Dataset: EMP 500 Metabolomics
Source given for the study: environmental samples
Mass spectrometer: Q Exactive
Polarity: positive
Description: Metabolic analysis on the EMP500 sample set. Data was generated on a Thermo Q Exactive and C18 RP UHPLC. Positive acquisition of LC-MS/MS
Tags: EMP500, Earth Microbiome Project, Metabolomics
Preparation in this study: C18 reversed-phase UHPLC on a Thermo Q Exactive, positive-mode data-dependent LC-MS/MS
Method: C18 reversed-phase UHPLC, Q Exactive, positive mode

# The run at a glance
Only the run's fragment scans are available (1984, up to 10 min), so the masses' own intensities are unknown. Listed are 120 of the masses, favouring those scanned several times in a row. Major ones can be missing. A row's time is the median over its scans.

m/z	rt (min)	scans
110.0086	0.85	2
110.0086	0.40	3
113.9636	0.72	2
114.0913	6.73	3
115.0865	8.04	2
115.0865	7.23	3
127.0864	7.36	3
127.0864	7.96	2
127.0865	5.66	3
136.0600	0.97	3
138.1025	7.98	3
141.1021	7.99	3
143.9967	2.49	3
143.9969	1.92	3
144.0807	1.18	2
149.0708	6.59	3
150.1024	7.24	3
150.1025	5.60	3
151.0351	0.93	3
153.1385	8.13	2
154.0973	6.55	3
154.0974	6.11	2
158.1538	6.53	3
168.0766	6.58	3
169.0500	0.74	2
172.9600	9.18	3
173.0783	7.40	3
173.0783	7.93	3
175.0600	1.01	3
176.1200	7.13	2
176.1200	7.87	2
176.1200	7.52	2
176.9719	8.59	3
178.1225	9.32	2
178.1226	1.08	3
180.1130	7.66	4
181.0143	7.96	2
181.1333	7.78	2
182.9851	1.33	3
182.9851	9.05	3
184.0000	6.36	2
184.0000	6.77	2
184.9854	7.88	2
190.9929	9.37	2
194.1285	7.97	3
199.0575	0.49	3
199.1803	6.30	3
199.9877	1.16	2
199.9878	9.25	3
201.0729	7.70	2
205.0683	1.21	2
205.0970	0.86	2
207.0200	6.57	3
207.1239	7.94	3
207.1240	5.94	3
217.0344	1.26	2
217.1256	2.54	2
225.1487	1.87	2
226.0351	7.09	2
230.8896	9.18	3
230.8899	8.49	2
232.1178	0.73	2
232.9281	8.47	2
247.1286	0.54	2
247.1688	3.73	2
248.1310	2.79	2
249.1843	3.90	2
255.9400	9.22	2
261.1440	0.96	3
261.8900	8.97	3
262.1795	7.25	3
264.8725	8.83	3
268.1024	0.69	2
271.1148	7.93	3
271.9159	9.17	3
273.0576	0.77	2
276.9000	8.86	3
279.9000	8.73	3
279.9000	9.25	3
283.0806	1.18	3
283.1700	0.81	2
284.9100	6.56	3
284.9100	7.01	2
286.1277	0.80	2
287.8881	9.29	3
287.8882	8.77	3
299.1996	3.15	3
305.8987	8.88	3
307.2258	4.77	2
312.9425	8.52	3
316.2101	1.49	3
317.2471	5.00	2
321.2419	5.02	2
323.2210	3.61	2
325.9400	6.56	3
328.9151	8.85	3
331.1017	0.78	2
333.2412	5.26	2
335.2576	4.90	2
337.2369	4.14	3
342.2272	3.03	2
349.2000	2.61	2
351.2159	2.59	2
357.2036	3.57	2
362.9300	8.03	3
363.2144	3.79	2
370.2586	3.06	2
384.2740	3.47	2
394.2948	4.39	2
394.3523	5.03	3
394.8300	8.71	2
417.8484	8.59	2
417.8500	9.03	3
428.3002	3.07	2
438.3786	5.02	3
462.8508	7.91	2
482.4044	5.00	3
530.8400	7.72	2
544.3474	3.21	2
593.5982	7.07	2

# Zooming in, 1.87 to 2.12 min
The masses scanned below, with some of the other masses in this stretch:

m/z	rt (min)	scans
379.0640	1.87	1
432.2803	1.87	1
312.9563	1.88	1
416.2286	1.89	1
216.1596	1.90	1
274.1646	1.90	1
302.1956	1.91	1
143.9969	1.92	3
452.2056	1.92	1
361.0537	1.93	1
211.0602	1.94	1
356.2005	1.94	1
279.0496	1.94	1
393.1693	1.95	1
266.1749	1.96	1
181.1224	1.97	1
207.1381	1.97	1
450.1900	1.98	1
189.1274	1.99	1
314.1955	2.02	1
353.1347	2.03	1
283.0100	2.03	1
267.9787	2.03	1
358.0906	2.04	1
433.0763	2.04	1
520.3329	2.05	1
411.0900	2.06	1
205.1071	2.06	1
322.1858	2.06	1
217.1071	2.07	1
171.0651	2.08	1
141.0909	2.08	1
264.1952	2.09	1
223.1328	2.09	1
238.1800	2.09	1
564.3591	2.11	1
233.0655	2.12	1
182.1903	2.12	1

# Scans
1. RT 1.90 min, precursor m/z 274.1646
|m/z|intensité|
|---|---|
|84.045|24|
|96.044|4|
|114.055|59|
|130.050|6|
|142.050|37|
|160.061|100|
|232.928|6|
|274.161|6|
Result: Likely formula C13H23NO5 ([M+H]+, ion C13H24NO5+). Likely class: Carboxylic acids and derivatives.
Peak formulas, by exact mass:
84.045 C4H6NO+
96.044 C5H6NO+
114.055 C5H8NO2+
130.050 C5H8NO3+
142.050 C6H8NO3+
160.061 C6H10NO4+
Possible structures for C13H23NO5 [M+H]+ (probability):
21% CCCCCC(=O)CC(NCCCC(=O)O)C(=O)O (in silico)
79% none of these

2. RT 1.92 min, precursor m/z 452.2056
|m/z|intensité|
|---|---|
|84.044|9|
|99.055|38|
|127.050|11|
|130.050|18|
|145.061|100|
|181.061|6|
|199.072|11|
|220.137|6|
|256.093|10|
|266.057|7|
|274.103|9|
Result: Likely formula C18H33N3O8S ([M+H]+, ion C18H34N3O8S+). Likely class: Carboxylic acids and derivatives.
Peak formulas, by exact mass:
84.044 C4H6NO+
99.055 C4H7N2O+
127.050 C5H7N2O2+
130.050 C5H8NO3+
145.061 C5H9N2O3+
181.061 C8H9N2O3+
199.072 C8H11N2O4+
220.137 C10H22NO2S+
256.093 C10H14N3O5+
274.103 C10H16N3O6+
Possible structures for C18H33N3O8S [M+H]+ (probability):
16% CCCCCCCCS(=O)(=O)CC(NC(=O)CCC(N)C(=O)O)C(=O)NCC(=O)O (in silico)
84% none of these

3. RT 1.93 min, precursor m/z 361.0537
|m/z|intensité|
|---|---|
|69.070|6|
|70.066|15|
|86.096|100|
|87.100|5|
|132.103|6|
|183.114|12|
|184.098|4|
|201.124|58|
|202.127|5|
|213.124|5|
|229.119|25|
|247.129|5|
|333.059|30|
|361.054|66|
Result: Neutral losses: CO to 333.059. Small ions: 132.103 C6H14NO2+, 86.096 C5H12N+, 70.066 C4H8N+, 69.070 C5H9+. Formula: undetermined. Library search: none.

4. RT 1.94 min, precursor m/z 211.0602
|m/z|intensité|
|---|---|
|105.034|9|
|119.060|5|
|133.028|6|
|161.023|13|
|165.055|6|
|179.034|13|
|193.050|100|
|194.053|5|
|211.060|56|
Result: Tentatively Hydroxyferulic acid, COc1cc(C=CC(=O)O)cc(O)c1O or a related isomer (C10H10O5, [M+H]+). Likely class: Cinnamic acids and derivatives.
Peak formulas, by exact mass:
105.034 C7H5O+
133.028 C8H5O2+
161.023 C9H5O3+
165.055 C9H9O3+
179.034 C9H7O4+
193.050 C10H9O4+
211.060 precursor
Possible structures for C10H10O5 [M+H]+ (probability):
10% Hydroxyferulic acid, COc1cc(C=CC(=O)O)cc(O)c1O
90% none of these

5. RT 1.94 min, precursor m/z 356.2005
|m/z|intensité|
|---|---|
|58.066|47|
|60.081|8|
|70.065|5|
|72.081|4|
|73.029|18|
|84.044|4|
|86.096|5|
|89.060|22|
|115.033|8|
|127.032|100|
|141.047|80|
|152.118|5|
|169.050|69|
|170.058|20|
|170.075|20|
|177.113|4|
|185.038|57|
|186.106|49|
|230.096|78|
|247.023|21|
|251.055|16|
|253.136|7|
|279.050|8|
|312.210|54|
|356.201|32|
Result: Small ions: 89.060 C4H9O2+, 86.096 C5H12N+, 73.029 C3H5O2+, 70.065 C4H8N+, 60.081 C3H10N+, 58.066 C3H8N+. Formula: undetermined. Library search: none.

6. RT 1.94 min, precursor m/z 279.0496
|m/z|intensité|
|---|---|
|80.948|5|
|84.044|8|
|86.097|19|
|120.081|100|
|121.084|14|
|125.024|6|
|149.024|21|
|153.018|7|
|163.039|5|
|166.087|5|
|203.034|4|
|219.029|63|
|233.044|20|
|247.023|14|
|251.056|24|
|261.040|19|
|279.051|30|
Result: Neutral losses: H2O to 261.040, CO to 251.056, CH2O2 to 233.044, C2H4O2 to 219.029. Small ions: 125.024 C6H5O3+, 84.044 C4H6NO+. Tentative formulas, best first: C10H13N2NaO4P+, score 0.26. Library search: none.

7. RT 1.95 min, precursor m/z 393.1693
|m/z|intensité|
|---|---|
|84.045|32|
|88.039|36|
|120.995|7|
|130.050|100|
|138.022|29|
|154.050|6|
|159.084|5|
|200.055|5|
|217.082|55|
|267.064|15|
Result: Likely formula C16H28N2O7S ([M+H]+, ion C16H29N2O7S+). Likely class: Carboxylic acids and derivatives.
Peak formulas, by exact mass:
84.045 C4H6NO+
88.039 C3H6NO2+
120.995 C3H5O3S+
130.050 C5H8NO3+
138.022 C3H8NO3S+
154.050 C7H8NO3+
159.084 C8H15OS+
200.055 C8H10NO5+
217.082 C8H13N2O5+
267.064 C8H15N2O6S+

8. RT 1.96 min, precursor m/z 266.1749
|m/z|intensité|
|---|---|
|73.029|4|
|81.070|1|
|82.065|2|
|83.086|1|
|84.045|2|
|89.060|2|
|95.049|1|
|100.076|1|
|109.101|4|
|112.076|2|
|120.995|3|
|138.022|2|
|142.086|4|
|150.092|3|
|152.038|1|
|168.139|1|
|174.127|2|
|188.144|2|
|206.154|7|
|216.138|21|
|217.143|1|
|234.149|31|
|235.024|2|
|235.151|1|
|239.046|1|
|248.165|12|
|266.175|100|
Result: Composition C15H24NO3+; not identified further.
Peak formulas, by exact mass:
73.029 C3H5O2+
81.070 C6H9+
82.065 C5H8N+
83.086 C6H11+
84.045 C4H6NO+
95.049 C6H7O+
100.076 C5H10NO+
109.101 C8H13+
112.076 C6H10NO+
142.086 C7H12NO2+
150.092 C9H12NO+
168.139 C10H18NO+
174.127 C12H16N+
188.144 C13H18N+
206.154 C13H20NO+
216.138 C14H18NO+
234.149 C14H20NO2+
248.165 C15H22NO2+
266.175 precursor

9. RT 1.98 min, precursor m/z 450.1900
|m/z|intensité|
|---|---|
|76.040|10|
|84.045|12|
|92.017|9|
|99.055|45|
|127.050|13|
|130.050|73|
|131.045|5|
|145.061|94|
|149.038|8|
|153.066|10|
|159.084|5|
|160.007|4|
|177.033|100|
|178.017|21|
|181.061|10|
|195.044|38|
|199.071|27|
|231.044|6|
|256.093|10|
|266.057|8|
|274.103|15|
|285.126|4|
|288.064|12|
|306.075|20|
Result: Likely formula C18H31N3O8S ([M+H]+, ion C18H32N3O8S+). Likely class: Carboxylic acids and derivatives.
Peak formulas, by exact mass:
76.040 C2H6NO2+
84.045 C4H6NO+
92.017 C2H6NOS+
99.055 C4H7N2O+
127.050 C5H7N2O2+
130.050 C5H8NO3+
131.045 C4H7N2O3+
145.061 C5H9N2O3+
153.066 C7H9N2O2+
159.084 C8H15OS+
160.007 C5H6NO3S+
178.017 C5H8NO4S+
181.061 C8H9N2O3+
199.071 C8H11N2O4+
256.093 C10H14N3O5+
274.103 C10H16N3O6+
285.126 C13H21N2O3S+
288.064 C10H14N3O5S+
306.075 C10H16N3O6S+

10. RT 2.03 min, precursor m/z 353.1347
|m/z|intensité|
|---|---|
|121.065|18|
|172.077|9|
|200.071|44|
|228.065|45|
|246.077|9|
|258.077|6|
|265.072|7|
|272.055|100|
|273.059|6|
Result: Ion formula probably C16H21N2O7+. This scan alone may not settle the call.
Peak formulas, by exact mass:
121.065 C8H9O+
172.077 C11H10NO+
200.071 C12H10NO2+
228.065 C13H10NO3+
246.077 C13H12NO4+
258.077 C14H12NO4+
272.055 C14H10NO5+
Possible structures for C16H20N2O7 [M+H]+ (probability):
31% Cc1cc2nc(C(=O)O)c(=O)n(CC(O)C(O)C(O)CO)c2cc1C
69% none of these

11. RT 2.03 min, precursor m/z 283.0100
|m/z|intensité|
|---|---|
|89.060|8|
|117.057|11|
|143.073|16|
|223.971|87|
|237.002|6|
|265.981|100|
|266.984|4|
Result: Ion formula probably C11H12BrN2O2+.
Peak formulas, by exact mass:
117.057 C8H7N+•
143.073 C10H9N+•
223.971 C9H7BrNO+
237.002 C10H10BrN2+
265.981 C11H9BrNO2+

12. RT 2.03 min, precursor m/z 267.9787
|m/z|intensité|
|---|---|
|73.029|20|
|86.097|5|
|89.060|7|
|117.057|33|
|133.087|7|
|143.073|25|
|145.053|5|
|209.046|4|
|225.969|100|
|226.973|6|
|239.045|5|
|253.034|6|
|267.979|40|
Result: Neutral losses: C2H2O to 225.969. Formula: undetermined. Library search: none.

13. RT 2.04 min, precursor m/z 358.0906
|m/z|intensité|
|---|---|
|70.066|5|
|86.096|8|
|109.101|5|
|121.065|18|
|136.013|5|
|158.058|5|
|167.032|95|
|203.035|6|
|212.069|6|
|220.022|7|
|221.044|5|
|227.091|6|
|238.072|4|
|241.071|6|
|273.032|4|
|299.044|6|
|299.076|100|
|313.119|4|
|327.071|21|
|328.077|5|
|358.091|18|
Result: Small ions: 121.065 C8H9O+, 86.096 C5H12N+. Formula: undetermined. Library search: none.

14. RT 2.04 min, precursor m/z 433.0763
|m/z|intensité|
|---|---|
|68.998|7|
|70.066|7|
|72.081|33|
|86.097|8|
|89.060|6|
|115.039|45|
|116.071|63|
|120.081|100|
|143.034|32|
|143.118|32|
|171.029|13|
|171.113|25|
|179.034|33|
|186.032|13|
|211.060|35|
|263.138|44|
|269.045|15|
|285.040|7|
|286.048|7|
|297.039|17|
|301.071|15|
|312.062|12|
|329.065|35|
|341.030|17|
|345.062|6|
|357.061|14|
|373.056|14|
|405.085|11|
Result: Neutral losses: C2H4O2 to 373.056. Small ions: 171.113 C8H15N2O2+, 171.029 C7H7O5+, 143.118 C7H15N2O+, 120.081 C8H10N+, 116.071 C5H10NO2+, 115.039 C5H7O3+, 89.060 C4H9O2+, 86.097 C5H12N+, 72.081 C4H10N+, 70.066 C4H8N+. Tentative formulas, best first: C12H23N2O11P2+, score 0.36; C17H19N2NaO8P+, score 0.33. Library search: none.

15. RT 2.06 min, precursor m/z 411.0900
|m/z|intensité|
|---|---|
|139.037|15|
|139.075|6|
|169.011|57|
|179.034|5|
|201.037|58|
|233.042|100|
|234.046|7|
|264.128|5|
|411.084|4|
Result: Tentative formulas, best first: C17H16N4NaO7+, score 0.14. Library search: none.

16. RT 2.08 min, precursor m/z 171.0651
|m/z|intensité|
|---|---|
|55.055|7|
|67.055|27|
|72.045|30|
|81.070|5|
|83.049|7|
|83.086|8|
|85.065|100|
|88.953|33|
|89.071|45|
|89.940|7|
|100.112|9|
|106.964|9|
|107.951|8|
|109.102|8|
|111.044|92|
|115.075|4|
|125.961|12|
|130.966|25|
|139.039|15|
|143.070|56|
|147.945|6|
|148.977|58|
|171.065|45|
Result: Composition C8H11O4+; not identified further. Possibly formed in the source.
Peak formulas, by exact mass:
55.055 C4H7+
67.055 C5H7+
81.070 C6H9+
83.049 C5H7O+
83.086 C6H11+
85.065 C5H9O+
111.044 C6H7O2+
115.075 C6H11O2+
139.039 C7H7O3+
143.070 C7H11O3+
171.065 precursor

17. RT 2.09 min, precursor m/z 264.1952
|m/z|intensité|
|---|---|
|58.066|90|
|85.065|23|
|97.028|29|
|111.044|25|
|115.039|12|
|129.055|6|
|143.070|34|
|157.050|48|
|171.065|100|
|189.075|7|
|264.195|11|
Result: Likely formula C16H25NO2 ([M+H]+, ion C16H26NO2+). Much of the strong signal is not assigned to this ion.

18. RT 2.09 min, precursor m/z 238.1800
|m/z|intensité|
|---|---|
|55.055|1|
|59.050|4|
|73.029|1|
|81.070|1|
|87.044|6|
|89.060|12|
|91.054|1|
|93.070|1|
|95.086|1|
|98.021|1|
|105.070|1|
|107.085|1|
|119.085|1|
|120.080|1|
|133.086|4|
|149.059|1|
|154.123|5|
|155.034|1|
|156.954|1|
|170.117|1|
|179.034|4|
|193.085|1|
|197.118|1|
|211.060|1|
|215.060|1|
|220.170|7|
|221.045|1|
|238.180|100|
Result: Composition C14H24NO2+; not identified further.
Peak formulas, by exact mass:
55.055 C4H7+
59.050 C3H7O+
73.029 C3H5O2+
81.070 C6H9+
87.044 C4H7O2+
91.054 C7H7+
93.070 C7H9+
95.086 C7H11+
105.070 C8H9+
107.085 C8H11+
119.085 C9H11+
120.080 C8H10N+
154.123 C9H16NO+
170.117 C9H16NO2+
220.170 C14H22NO+
238.180 precursor

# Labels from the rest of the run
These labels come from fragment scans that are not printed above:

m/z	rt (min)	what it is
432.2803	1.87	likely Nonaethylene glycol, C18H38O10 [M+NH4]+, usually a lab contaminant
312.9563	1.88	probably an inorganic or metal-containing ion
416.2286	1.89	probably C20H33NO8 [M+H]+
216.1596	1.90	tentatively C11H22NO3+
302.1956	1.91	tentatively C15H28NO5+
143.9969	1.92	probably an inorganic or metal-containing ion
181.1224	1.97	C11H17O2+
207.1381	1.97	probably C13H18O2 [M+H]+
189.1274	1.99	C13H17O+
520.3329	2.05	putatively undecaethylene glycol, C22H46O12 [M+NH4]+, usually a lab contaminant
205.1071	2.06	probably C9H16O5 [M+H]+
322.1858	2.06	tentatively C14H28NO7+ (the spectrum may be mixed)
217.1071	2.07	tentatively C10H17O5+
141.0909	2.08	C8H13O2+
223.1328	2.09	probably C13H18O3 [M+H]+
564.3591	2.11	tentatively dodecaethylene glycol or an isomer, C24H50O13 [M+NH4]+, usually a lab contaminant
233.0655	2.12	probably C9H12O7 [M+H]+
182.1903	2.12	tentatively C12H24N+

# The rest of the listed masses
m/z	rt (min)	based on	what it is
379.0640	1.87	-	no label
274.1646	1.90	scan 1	probably C13H23NO5 [M+H]+
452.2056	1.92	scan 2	probably C18H33N3O8S [M+H]+
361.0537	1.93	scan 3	no label
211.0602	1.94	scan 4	tentatively Hydroxyferulic acid or an isomer, C10H10O5 [M+H]+
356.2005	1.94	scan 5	no label
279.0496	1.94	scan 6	no label
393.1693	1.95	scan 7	probably C16H28N2O7S [M+H]+
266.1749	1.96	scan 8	C15H24NO3+
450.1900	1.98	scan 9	probably C18H31N3O8S [M+H]+
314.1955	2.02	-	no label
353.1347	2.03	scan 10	tentatively C16H21N2O7+
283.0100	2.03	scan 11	tentatively C11H12BrN2O2+
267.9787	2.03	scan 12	no label
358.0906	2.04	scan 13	no label
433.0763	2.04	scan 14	no label
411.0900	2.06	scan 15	no label
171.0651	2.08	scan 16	C8H11O4+
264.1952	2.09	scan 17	probably C16H25NO2 [M+H]+ (the spectrum may be mixed)
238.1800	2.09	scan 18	C14H24NO2+